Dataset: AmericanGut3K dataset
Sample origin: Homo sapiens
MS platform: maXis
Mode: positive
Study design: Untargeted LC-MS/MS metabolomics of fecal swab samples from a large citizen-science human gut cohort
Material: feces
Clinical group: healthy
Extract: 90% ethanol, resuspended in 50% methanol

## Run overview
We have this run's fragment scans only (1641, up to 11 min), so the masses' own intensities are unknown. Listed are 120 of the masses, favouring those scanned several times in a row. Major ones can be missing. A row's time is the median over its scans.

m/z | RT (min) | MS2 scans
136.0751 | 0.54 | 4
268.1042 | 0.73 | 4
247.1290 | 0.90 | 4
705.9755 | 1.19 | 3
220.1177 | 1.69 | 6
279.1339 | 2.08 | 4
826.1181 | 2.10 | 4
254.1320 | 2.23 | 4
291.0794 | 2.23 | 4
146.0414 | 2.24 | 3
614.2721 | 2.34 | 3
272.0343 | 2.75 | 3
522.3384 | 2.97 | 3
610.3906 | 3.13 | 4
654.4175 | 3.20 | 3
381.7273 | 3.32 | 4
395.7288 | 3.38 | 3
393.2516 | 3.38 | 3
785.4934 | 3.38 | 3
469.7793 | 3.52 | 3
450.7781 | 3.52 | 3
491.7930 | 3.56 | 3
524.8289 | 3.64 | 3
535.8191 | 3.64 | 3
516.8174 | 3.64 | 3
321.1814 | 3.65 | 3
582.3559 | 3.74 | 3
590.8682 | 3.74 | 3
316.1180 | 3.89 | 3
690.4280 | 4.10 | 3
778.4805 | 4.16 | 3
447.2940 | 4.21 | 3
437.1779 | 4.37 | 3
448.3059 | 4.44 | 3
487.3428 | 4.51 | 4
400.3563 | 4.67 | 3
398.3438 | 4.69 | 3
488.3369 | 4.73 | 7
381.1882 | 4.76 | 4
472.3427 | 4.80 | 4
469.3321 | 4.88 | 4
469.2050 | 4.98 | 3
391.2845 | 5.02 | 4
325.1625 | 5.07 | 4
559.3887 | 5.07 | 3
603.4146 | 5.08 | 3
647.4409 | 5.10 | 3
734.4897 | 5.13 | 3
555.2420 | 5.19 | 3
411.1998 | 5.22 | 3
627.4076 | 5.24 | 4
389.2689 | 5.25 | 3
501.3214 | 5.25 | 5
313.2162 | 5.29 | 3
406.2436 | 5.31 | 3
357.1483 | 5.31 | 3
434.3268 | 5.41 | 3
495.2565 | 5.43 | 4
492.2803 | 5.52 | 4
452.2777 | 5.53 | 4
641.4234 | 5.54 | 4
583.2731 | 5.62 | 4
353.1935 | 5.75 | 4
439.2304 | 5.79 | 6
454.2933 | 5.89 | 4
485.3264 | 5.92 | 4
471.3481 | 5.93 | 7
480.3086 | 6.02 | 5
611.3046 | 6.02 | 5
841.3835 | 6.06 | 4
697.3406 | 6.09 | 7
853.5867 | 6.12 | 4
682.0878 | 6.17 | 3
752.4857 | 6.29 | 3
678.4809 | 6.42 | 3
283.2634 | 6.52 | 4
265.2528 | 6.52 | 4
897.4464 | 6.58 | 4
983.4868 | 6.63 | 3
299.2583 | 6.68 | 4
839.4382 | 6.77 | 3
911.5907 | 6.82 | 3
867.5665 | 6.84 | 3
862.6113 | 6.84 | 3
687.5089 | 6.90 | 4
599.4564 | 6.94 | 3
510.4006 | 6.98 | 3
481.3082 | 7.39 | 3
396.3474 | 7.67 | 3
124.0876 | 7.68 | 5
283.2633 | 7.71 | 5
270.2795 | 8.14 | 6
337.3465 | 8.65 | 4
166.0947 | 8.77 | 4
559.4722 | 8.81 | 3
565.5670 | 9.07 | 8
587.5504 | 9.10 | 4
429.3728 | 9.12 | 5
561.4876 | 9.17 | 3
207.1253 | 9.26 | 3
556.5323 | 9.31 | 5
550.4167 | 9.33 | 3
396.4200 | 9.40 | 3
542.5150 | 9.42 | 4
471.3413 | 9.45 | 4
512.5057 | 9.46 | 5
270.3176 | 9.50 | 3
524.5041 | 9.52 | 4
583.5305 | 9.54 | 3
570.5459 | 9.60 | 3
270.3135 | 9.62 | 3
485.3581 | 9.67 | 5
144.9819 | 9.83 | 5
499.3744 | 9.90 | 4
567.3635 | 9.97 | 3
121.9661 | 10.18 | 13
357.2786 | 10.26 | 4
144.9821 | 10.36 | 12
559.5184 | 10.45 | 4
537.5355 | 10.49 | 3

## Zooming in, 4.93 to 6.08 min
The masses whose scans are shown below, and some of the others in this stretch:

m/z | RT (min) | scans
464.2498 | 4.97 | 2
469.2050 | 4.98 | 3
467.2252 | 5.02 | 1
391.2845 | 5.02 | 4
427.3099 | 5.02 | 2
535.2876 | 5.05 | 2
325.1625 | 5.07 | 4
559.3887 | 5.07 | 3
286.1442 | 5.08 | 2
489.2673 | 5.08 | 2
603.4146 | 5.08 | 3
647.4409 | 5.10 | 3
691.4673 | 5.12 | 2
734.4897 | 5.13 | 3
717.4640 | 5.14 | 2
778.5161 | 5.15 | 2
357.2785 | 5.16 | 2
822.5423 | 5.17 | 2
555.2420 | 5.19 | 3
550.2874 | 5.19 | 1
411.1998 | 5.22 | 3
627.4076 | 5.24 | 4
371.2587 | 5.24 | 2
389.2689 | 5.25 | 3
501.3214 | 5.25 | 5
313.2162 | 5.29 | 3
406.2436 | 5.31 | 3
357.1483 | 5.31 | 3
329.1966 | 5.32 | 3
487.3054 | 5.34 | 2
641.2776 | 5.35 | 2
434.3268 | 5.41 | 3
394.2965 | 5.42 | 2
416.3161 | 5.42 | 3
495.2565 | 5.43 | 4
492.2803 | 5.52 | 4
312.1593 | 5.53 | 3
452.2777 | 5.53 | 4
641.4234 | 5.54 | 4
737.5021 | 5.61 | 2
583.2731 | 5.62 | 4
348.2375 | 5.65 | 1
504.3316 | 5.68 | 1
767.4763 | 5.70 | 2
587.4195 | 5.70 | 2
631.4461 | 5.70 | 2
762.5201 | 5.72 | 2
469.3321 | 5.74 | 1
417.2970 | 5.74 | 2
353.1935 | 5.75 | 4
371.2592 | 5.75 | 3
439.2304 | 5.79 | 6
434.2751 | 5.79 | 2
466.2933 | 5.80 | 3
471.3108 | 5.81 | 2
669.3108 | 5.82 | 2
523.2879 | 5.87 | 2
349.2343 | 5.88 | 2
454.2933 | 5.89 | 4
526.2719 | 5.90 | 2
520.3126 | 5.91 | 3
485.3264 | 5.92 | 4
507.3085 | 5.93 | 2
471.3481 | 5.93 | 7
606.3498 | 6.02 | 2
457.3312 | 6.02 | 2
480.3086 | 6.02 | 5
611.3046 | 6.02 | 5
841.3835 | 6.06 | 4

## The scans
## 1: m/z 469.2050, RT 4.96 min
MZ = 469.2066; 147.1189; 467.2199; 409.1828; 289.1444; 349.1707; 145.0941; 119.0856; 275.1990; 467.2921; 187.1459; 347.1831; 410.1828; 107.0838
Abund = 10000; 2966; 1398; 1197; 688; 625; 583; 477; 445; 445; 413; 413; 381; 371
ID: Best ion formula, uncertain: C21H34NaO10+. A better scan would help confirm this.

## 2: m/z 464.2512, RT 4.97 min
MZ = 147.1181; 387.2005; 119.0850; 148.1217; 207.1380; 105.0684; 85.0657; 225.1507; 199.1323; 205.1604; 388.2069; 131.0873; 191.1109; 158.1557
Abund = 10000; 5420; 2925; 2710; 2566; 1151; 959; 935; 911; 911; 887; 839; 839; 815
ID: Best ion formula, uncertain: C21H38NO10+. A better scan would help confirm this.

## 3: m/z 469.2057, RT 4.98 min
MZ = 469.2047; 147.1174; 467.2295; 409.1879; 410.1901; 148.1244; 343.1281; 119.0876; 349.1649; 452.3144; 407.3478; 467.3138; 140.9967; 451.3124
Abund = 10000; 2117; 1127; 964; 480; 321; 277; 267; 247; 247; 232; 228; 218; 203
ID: Best ion formula, uncertain: C21H34NaO10+. A better scan would help confirm this.
Peak formulas, by exact mass: m/z 469.2047 precursor; m/z 409.1879 C21H29O8+; m/z 349.1649 C19H25O6+; m/z 148.1244 C11H16+•; m/z 147.1174 C11H15+

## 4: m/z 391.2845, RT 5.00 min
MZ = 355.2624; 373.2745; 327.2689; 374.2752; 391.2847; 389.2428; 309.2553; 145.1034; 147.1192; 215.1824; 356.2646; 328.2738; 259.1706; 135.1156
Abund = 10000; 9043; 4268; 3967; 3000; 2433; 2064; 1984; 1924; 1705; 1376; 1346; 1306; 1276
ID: Composition C24H39O4+; not identified further. A better scan would help confirm this.
Peak formulas, by exact mass: m/z 391.2847 precursor; m/z 373.2745 C24H37O3+ (H2O lost); m/z 355.2624 C24H35O2+ (2 H2O lost); m/z 327.2689 C23H35O+ (CH2O2 + H2O lost); m/z 259.1706 C17H23O2+ (C7H16O2 lost)

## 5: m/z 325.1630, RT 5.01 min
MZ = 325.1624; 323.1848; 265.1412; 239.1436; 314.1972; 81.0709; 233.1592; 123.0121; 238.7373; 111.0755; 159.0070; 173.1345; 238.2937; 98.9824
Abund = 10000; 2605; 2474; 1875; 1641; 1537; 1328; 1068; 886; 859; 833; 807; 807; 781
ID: Best ion formula, uncertain: C15H26NaO6+. A better scan would help confirm this.

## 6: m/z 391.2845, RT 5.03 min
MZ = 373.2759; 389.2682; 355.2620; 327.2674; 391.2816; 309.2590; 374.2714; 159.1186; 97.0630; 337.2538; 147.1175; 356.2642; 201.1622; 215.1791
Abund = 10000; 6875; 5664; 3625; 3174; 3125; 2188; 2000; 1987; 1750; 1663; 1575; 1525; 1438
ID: Tentative: 12-Ketolithocholic acid (C24H38O4, [M+H]+), CC(CCC(=O)O)C1CCC2C3CCC4CC(O)CCC4(C)C3CC(=O)C12C, or a close isomer.
Peak formulas, by exact mass: m/z 391.2816 precursor; m/z 373.2759 C24H37O3+ (H2O lost); m/z 355.2620 C24H35O2+ (2 H2O lost); m/z 337.2538 C24H33O+ (3 H2O lost); m/z 327.2674 C23H35O+ (CH2O2 + H2O lost); m/z 309.2590 C23H33+; m/z 215.1791 C16H23+ (C8H16O4 lost); m/z 147.1175 C11H15+

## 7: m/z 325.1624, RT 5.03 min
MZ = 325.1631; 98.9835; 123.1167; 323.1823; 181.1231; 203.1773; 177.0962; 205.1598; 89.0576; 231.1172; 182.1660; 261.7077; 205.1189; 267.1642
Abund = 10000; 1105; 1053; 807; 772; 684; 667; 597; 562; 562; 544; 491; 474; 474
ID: Best ion formula, uncertain: C15H26NaO6+. A better scan would help confirm this.

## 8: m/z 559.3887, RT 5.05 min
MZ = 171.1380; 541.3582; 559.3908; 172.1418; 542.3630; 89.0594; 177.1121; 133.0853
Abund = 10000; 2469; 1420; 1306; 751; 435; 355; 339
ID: Ranked ion formulas (unconfirmed): C36H51N2O3+ 0.76. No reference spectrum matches.

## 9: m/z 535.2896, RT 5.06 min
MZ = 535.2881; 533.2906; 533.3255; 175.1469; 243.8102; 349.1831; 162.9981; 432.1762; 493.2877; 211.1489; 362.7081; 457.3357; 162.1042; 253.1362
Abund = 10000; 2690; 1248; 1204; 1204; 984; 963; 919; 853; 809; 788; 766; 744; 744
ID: Formula: undetermined. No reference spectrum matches.

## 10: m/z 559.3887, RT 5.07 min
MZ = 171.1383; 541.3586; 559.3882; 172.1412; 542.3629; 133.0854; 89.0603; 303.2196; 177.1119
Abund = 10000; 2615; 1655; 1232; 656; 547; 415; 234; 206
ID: Low-mass fragments fit 171.1383 C10H19O2+. Ranked ion formulas (unconfirmed): C36H51N2O3+ 0.63. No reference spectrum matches.

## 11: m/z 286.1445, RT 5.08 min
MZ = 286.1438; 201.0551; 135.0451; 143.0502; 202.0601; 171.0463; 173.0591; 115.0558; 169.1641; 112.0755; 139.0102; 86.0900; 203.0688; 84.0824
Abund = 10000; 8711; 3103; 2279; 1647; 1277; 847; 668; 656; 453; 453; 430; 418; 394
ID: Composition C17H20NO3+; not identified further. A better scan would help confirm this.
Peak formulas, by exact mass: m/z 286.1438 precursor; m/z 201.0551 C12H9O3+ (C5H11N lost); m/z 173.0591 C11H9O2+ (C6H11NO lost); m/z 135.0451 C8H7O2+ (C9H13NO lost); m/z 112.0755 C6H10NO+ (C11H10O2 lost)

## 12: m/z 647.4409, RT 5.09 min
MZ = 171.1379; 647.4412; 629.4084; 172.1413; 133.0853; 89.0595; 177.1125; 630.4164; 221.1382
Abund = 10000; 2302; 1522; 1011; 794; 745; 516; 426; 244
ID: Low-mass fragments fit 89.0595 C4H9O2+. Ranked ion formulas (unconfirmed): C40H59N2O5+ 0.47. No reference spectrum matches.

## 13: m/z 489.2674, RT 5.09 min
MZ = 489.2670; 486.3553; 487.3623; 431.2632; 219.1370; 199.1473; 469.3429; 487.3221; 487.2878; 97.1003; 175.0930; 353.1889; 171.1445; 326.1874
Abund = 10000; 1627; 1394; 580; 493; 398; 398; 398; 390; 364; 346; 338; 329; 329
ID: Best ion formula, uncertain: C22H42NaO10+. A better scan would help confirm this.

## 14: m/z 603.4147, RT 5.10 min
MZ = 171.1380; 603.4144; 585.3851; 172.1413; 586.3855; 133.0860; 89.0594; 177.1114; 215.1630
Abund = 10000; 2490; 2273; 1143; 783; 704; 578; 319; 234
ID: Low-mass fragments fit 89.0594 C4H9O2+. Ranked ion formulas (unconfirmed): C38H55N2O4+ 0.28. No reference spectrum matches.

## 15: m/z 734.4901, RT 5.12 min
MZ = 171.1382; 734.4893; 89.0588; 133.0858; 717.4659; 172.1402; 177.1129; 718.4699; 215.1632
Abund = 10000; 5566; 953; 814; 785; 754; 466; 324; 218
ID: Likely CCCCCCCC(=O)OCCOCCOCCOCCOCCOCCOCCOCCOCCOCCOCCOCCOCCO (C34H68O15, [M+NH4]+).
Structure candidates for C34H68O15 [M+NH4]+, most likely first: CCCCCCCC(=O)OCCOCCOCCOCCOCCOCCOCCOCCOCCOCCOCCOCCOCCO 0.74; CCCCC(CC)C(=O)OCCOCCOCCOCCOCCOCCOCCOCCOCCOCCOCCOCCOCCO 0.04; not listed 0.22
Peak formulas, by exact mass: m/z 734.4893 precursor; m/z 717.4659 C34H69O15+ (NH3 lost); m/z 177.1129 C8H17O4+; m/z 171.1382 C10H19O2+; m/z 133.0858 C6H13O3+; m/z 89.0588 C4H9O2+

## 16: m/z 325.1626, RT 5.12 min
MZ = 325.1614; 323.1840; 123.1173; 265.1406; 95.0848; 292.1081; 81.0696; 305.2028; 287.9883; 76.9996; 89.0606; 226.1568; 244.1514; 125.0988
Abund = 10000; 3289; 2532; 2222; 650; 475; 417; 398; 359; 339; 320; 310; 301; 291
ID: Best ion formula, uncertain: C15H26NaO6+. A better scan would help confirm this.
Peak formulas, by exact mass: m/z 325.1614 precursor; m/z 265.1406 C13H22NaO4+ (C2H4O2 lost); m/z 123.1173 C9H15+; m/z 95.0848 C7H11+; m/z 89.0606 C4H9O2+; m/z 81.0696 C6H9+; m/z 76.9996 C3H2NaO+

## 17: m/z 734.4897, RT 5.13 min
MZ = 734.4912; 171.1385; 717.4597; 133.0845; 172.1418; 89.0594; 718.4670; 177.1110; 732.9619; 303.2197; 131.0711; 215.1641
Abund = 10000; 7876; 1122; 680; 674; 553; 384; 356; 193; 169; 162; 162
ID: Likely CCCCCCCC(=O)OCCOCCOCCOCCOCCOCCOCCOCCOCCOCCOCCOCCOCCO (C34H68O15, [M+NH4]+).
Structure candidates for C34H68O15 [M+NH4]+, most likely first: CCCCCCCC(=O)OCCOCCOCCOCCOCCOCCOCCOCCOCCOCCOCCOCCOCCO 0.74; CCCCC(CC)C(=O)OCCOCCOCCOCCOCCOCCOCCOCCOCCOCCOCCOCCOCCO 0.04; not listed 0.22
Peak formulas, by exact mass: m/z 734.4912 precursor; m/z 717.4597 C34H69O15+ (NH3 lost); m/z 171.1385 C10H19O2+; m/z 89.0594 C4H9O2+

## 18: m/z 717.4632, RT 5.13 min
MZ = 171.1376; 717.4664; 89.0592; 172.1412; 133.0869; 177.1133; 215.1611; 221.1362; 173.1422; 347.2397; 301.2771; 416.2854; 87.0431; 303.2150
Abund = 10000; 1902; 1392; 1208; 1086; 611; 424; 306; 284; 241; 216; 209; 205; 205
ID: Elutes with scan 15, and together they fit one molecule, C34H68O15, as [M+NH4]+ there and [M+H]+ here. Likely CCCCCCCC(=O)OCCOCCOCCOCCOCCOCCOCCOCCOCCOCCOCCOCCOCCO (C34H68O15, [M+H]+). Likely class: Fatty Acyls.
Structure candidates for C34H68O15 [M+H]+, most likely first: CCCCCCCC(=O)OCCOCCOCCOCCOCCOCCOCCOCCOCCOCCOCCOCCOCCO 0.73; not listed 0.27
Peak formulas, by exact mass: m/z 717.4664 precursor; m/z 177.1133 C8H17O4+; m/z 171.1376 C10H19O2+; m/z 133.0869 C6H13O3+; m/z 89.0592 C4H9O2+

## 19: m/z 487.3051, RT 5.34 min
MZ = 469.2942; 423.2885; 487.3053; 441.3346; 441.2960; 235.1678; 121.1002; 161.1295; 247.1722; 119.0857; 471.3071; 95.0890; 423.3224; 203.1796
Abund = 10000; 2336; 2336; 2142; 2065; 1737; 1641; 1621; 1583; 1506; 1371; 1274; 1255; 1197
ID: Composition C29H43O6+; not identified further.
Peak formulas, by exact mass: m/z 487.3053 precursor; m/z 469.2942 C29H41O5+ (H2O lost); m/z 423.2885 C28H39O3+ (CH2O2 + H2O lost); m/z 235.1678 C15H23O2+; m/z 203.1796 C15H23+; m/z 121.1002 C9H13+; m/z 119.0857 C9H11+

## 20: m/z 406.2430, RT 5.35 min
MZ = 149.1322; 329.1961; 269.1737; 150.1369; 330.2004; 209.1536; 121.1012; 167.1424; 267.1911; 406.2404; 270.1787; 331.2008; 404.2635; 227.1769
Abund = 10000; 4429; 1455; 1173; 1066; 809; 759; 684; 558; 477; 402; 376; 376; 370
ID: Likely formula C19H32O8 ([M+NH4]+, ion C19H36NO8+). Likely class: Carboxylic acids and derivatives.
Peak formulas, by exact mass: m/z 406.2404 precursor; m/z 329.1961 C17H29O6+ (C2H7NO2 lost); m/z 269.1737 C15H25O4+ (C4H11NO4 lost); m/z 209.1536 C13H21O2+ (C6H15NO6 lost); m/z 167.1424 C11H19O+; m/z 149.1322 C11H17+; m/z 121.1012 C9H13+

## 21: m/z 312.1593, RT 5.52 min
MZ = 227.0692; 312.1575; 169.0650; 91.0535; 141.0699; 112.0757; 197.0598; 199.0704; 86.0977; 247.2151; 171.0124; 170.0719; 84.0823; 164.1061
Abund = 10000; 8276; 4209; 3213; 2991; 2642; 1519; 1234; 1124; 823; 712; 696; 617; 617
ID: Composition C19H22NO3+; not identified further.
Peak formulas, by exact mass: m/z 312.1575 precursor; m/z 227.0692 C14H11O3+ (C5H11N lost); m/z 197.0598 C13H9O2+ (C6H13NO lost); m/z 169.0650 C12H9O+ (C7H13NO2 lost); m/z 164.1061 C10H14NO+ (C9H8O2 lost); m/z 141.0699 C11H9+ (C8H13NO3 lost); m/z 112.0757 C6H10NO+; m/z 91.0535 C7H7+

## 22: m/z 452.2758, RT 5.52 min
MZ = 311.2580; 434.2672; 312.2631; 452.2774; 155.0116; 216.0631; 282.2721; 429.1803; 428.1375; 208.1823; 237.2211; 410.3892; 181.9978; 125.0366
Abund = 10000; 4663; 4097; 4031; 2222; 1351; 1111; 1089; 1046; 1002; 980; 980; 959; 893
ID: lysophosphatidylethanolamine; LPE 16:1; C21H42NO7P; [M+H]+. The chain is known only by its carbons and double bonds.
Peak formulas, by exact mass: m/z 452.2774 precursor; m/z 434.2672 C21H41NO6P+ (H2O lost); m/z 311.2580 C19H35O3+ (C2H8NO4P lost); m/z 237.2211 C16H29O+; m/z 216.0631 C5H15NO6P+; m/z 125.0366 C3H10O3P+

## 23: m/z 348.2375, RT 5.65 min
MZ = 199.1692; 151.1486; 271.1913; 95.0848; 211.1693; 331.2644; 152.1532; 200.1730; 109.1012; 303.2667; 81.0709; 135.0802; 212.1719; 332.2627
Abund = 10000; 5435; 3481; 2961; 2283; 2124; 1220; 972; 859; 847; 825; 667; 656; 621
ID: Likely formula C17H30O6 ([M+NH4]+, ion C17H34NO6+).
Structure candidates for C17H30O6 [M+NH4]+, most likely first: CCCCCCCCC(OC(C)=O)C(COC(C)=O)OC(C)=O (in silico) 0.15; 2,2-bis(acetyloxymethyl)nonyl acetate, CCCCCCCC(COC(C)=O)(COC(C)=O)COC(C)=O 0.09; (3,7-diacetyloxy-2,8-dimethylnonan-5-yl) acetate, CC(=O)OC(CC(OC(C)=O)C(C)C)CC(OC(C)=O)C(C)C 0.05; not listed 0.71
Peak formulas, by exact mass: m/z 271.1913 C15H27O4+ (C2H7NO2 lost); m/z 211.1693 C13H23O2+ (C4H11NO4 lost); m/z 199.1692 C12H23O2+ (C5H11NO4 lost); m/z 151.1486 C11H19+ (C6H15NO6 lost); m/z 135.0802 C9H11O+; m/z 109.1012 C8H13+; m/z 95.0848 C7H11+; m/z 81.0709 C6H9+

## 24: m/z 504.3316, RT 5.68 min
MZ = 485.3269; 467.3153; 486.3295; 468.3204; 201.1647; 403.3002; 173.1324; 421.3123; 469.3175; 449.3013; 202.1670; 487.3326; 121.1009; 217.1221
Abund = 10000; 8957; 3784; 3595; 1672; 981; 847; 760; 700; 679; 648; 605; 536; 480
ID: Low-mass fragments fit 173.1324 C13H17+, 121.1009 C9H13+. Formula: undetermined. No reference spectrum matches.

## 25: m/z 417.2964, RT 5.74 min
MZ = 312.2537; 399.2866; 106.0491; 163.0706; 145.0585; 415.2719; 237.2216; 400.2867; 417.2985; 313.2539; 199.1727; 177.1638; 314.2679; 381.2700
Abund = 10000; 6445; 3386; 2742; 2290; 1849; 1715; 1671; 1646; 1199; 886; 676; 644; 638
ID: Likely formula C21H40N2O6 ([M+H]+, ion C21H41N2O6+).
Structure candidates for C21H40N2O6 [M+H]+, most likely first: CCCCCCCCCCCCCC(O)CC(=O)NCC(=O)NC(CO)C(=O)O (in silico) 0.20; CC(C)CCCCCCCCCCC(O)CC(=O)NCC(=O)NC(CO)C(=O)O (in silico) 0.04; not listed 0.76
Peak formulas, by exact mass: m/z 417.2985 precursor; m/z 399.2866 C21H39N2O5+ (H2O lost); m/z 314.2679 C18H36NO3+ (C3H5NO3 lost); m/z 312.2537 C18H34NO3+ (C3H7NO3 lost); m/z 237.2216 C16H29O+ (C5H12N2O5 lost); m/z 177.1638 C13H21+; m/z 163.0706 C5H11N2O4+; m/z 106.0491 C3H8NO3+

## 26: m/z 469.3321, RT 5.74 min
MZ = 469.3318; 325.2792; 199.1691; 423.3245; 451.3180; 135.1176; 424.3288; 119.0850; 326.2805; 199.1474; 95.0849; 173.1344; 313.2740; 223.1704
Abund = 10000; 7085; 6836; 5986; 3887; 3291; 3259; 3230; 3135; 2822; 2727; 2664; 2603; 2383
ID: Composition C30H45O4+; not identified further.

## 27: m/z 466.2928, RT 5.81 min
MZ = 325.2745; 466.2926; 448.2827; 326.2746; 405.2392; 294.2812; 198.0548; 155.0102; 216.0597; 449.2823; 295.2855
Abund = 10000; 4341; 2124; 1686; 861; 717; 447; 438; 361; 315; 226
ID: [M+H]+ of LPE 17:1, C22H44NO7P (rule-based lipid annotation).
Peak formulas, by exact mass: m/z 466.2926 precursor; m/z 448.2827 C22H43NO6P+ (H2O lost); m/z 405.2392 C20H38O6P+ (C2H7NO lost); m/z 325.2745 C20H37O3+ (C2H8NO4P lost); m/z 155.0102 C3H8O5P+

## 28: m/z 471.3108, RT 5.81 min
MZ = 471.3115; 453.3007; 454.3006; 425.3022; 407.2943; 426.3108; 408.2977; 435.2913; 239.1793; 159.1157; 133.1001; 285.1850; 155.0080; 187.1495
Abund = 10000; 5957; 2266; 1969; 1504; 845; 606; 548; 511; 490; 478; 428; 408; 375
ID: Likely formula C29H42O5 ([M+H]+, ion C29H43O5+).
Structure candidates for C29H42O5 [M+H]+, most likely first: CC(=CCCC(C)C1CCC2(C)C3CCC45OCC3(C(=O)CC12C)C4CCC(=O)C5C)C(=O)O 0.08; 19alpha-19-Hydroxy-3,11-dioxo-12-ursen-28-oic acid, CC1CCC2(C(=O)O)CCC3C(=CC(=O)C4C3(C)CCC3C(C)(C)C(=O)CCC34C)C2C1(C)O 0.06; not listed 0.86
Peak formulas, by exact mass: m/z 471.3115 precursor; m/z 453.3007 C29H41O4+ (H2O lost); m/z 435.2913 C29H39O3+ (2 H2O lost); m/z 426.3108 C28H42O3+•; m/z 407.2943 C28H39O2+ (CH2O2 + H2O lost); m/z 285.1850 C19H25O2+ (C10H18O3 lost); m/z 239.1793 C18H23+

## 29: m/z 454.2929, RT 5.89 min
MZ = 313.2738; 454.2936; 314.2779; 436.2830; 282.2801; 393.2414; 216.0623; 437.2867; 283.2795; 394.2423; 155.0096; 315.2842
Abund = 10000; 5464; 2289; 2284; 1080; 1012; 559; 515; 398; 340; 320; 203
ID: [M+H]+ of LPE 16:0, C21H44NO7P (rule-based lipid annotation). The spectrum gives chain length, not branching or attachment site.
Peak formulas, by exact mass: m/z 454.2936 precursor; m/z 436.2830 C21H43NO6P+ (H2O lost); m/z 393.2414 C19H38O6P+ (C2H7NO lost); m/z 313.2738 C19H37O3+ (C2H8NO4P lost); m/z 282.2801 C18H36NO+ (C3H9O6P lost); m/z 216.0623 C5H15NO6P+

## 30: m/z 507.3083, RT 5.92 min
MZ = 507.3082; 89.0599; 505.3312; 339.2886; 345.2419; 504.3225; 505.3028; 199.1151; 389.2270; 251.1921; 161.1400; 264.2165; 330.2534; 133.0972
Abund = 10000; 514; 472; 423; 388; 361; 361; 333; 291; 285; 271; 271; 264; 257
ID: Composition C30H44NaO5+; not identified further. Another ion of the same compound would help confirm this.

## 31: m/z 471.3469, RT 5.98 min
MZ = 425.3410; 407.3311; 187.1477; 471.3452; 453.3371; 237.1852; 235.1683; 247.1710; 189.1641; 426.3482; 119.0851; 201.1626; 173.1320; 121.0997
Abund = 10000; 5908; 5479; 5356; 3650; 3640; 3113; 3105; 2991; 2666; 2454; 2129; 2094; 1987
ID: Composition C30H47O4+; not identified further.
Peak formulas, by exact mass: m/z 471.3452 precursor; m/z 453.3371 C30H45O3+ (H2O lost); m/z 426.3482 C29H46O2+•; m/z 425.3410 C29H45O2+ (CH2O2 lost); m/z 407.3311 C29H43O+ (CH2O2 + H2O lost); m/z 237.1852 C15H25O2+; m/z 235.1683 C15H23O2+; m/z 201.1626 C15H21+; m/z 189.1641 C14H21+; m/z 187.1477 C14H19+; m/z 173.1320 C13H17+; m/z 119.0851 C9H11+

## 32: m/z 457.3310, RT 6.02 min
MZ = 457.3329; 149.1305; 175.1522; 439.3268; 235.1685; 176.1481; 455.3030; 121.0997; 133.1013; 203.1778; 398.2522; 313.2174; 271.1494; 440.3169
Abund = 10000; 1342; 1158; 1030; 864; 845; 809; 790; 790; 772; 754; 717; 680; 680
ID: Best ion formula, uncertain: C29H45O4+.

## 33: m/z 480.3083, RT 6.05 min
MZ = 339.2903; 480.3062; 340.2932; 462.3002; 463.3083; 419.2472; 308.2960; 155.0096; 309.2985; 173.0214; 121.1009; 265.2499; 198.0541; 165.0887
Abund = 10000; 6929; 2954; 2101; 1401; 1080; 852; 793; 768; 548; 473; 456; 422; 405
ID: [M+H]+ of LPE 18:1, C23H46NO7P (rule-based lipid annotation).
Peak formulas, by exact mass: m/z 480.3062 precursor; m/z 462.3002 C23H45NO6P+ (H2O lost); m/z 339.2903 C21H39O3+ (C2H8NO4P lost); m/z 308.2960 C20H38NO+ (C3H9O6P lost); m/z 173.0214 C3H10O6P+; m/z 155.0096 C3H8O5P+; m/z 121.1009 C9H13+

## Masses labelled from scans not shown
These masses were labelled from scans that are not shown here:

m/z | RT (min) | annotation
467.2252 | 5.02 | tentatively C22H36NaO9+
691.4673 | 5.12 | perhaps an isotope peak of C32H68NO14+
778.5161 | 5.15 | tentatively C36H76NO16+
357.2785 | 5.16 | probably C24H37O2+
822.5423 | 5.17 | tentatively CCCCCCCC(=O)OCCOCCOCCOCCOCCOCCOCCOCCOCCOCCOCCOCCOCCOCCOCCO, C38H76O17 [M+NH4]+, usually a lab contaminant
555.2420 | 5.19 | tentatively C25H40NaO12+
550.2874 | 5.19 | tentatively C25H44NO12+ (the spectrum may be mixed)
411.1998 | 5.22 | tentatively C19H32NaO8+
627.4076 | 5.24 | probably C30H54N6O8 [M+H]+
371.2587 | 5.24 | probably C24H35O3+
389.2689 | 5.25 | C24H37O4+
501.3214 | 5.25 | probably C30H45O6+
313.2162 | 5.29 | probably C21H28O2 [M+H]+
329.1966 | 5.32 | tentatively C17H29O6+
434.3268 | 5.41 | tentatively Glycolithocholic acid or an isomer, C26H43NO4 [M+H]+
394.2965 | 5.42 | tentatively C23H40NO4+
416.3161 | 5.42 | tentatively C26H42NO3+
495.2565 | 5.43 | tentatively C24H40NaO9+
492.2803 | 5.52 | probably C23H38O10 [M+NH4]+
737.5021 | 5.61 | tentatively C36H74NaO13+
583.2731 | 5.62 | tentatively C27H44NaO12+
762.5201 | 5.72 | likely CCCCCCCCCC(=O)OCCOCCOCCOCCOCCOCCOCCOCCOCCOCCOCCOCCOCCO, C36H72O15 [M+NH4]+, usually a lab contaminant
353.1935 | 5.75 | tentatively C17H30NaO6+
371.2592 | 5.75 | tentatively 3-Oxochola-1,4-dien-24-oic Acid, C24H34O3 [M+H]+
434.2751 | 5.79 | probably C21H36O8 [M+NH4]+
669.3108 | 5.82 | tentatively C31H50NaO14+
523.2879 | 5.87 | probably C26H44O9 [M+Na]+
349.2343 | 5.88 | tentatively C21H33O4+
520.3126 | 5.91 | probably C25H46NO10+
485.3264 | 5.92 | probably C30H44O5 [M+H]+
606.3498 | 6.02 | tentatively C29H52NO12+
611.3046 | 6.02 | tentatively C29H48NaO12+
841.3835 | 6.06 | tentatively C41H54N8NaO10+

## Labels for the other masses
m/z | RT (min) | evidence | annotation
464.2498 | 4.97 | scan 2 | tentatively C21H38NO10+
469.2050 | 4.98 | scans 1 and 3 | tentatively C21H34NaO10+
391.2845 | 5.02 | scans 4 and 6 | tentatively 12-Ketolithocholic acid or an isomer, C24H38O4 [M+H]+
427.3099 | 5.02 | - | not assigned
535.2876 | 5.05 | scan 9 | not assigned
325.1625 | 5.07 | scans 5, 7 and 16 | tentatively C15H26NaO6+
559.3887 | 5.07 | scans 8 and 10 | not assigned
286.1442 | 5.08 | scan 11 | probably C17H20NO3+
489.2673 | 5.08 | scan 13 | tentatively C22H42NaO10+
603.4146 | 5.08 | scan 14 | not assigned
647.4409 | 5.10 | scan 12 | not assigned
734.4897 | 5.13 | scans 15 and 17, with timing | probably [M+NH4]+ of the molecule that gives 717.4640 (C34H68O15), usually a lab contaminant
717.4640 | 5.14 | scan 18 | likely CCCCCCCC(=O)OCCOCCOCCOCCOCCOCCOCCOCCOCCOCCOCCOCCOCCO, C34H68O15 [M+H]+, usually a lab contaminant
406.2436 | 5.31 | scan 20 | probably C19H32O8 [M+NH4]+
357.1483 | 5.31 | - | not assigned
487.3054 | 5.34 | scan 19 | C29H43O6+
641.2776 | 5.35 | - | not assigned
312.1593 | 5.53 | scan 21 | C19H22NO3+
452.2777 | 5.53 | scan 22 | LPE 16:1, C21H42NO7P [M+H]+
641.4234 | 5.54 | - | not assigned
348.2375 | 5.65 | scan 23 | probably C17H30O6 [M+NH4]+
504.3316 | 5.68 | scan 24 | not assigned
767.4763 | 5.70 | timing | probably [M+Na]+ of the molecule that gives 762.5201 (C36H72O15), usually a lab contaminant
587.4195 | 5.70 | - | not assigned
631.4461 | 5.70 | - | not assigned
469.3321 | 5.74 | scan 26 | probably C30H45O4+
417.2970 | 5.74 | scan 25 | probably C21H40N2O6 [M+H]+
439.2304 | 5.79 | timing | probably [M+Na]+ of the molecule that gives 434.2751 (C21H36O8)
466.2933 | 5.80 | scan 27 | LPE 17:1, C22H44NO7P [M+H]+
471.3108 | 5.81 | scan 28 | probably C29H42O5 [M+H]+
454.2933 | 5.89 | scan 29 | LPE 16:0, C21H44NO7P [M+H]+
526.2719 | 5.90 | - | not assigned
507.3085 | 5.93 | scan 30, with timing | probably [M+Na]+ of the molecule that gives 485.3264 (C30H44O5)
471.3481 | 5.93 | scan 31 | C30H47O4+
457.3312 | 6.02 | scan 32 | tentatively C29H45O4+
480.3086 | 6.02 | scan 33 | LPE 18:1, C23H46NO7P [M+H]+

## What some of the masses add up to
- At 5.14 min, 2 masses probably come from one molecule, likely CCCCCCCC(=O)OCCOCCOCCOCCOCCOCCOCCOCCOCCOCCOCCOCCOCCO (C34H68O15), usually a lab contaminant: 717.4640 [M+H]+ and 734.4897 [M+NH4]+.
- At 5.72 min, 2 masses probably come from one molecule, likely CCCCCCCCCC(=O)OCCOCCOCCOCCOCCOCCOCCOCCOCCOCCOCCOCCOCCO (C36H72O15), usually a lab contaminant: 762.5201 [M+NH4]+ and 767.4763 [M+Na]+.
- At 5.79 min, 2 masses probably come from one molecule, C21H36O8: 434.2751 [M+NH4]+ and 439.2304 [M+Na]+.
- At 5.92 min, 2 masses probably come from one molecule, C30H44O5: 485.3264 [M+H]+ and 507.3085 [M+Na]+.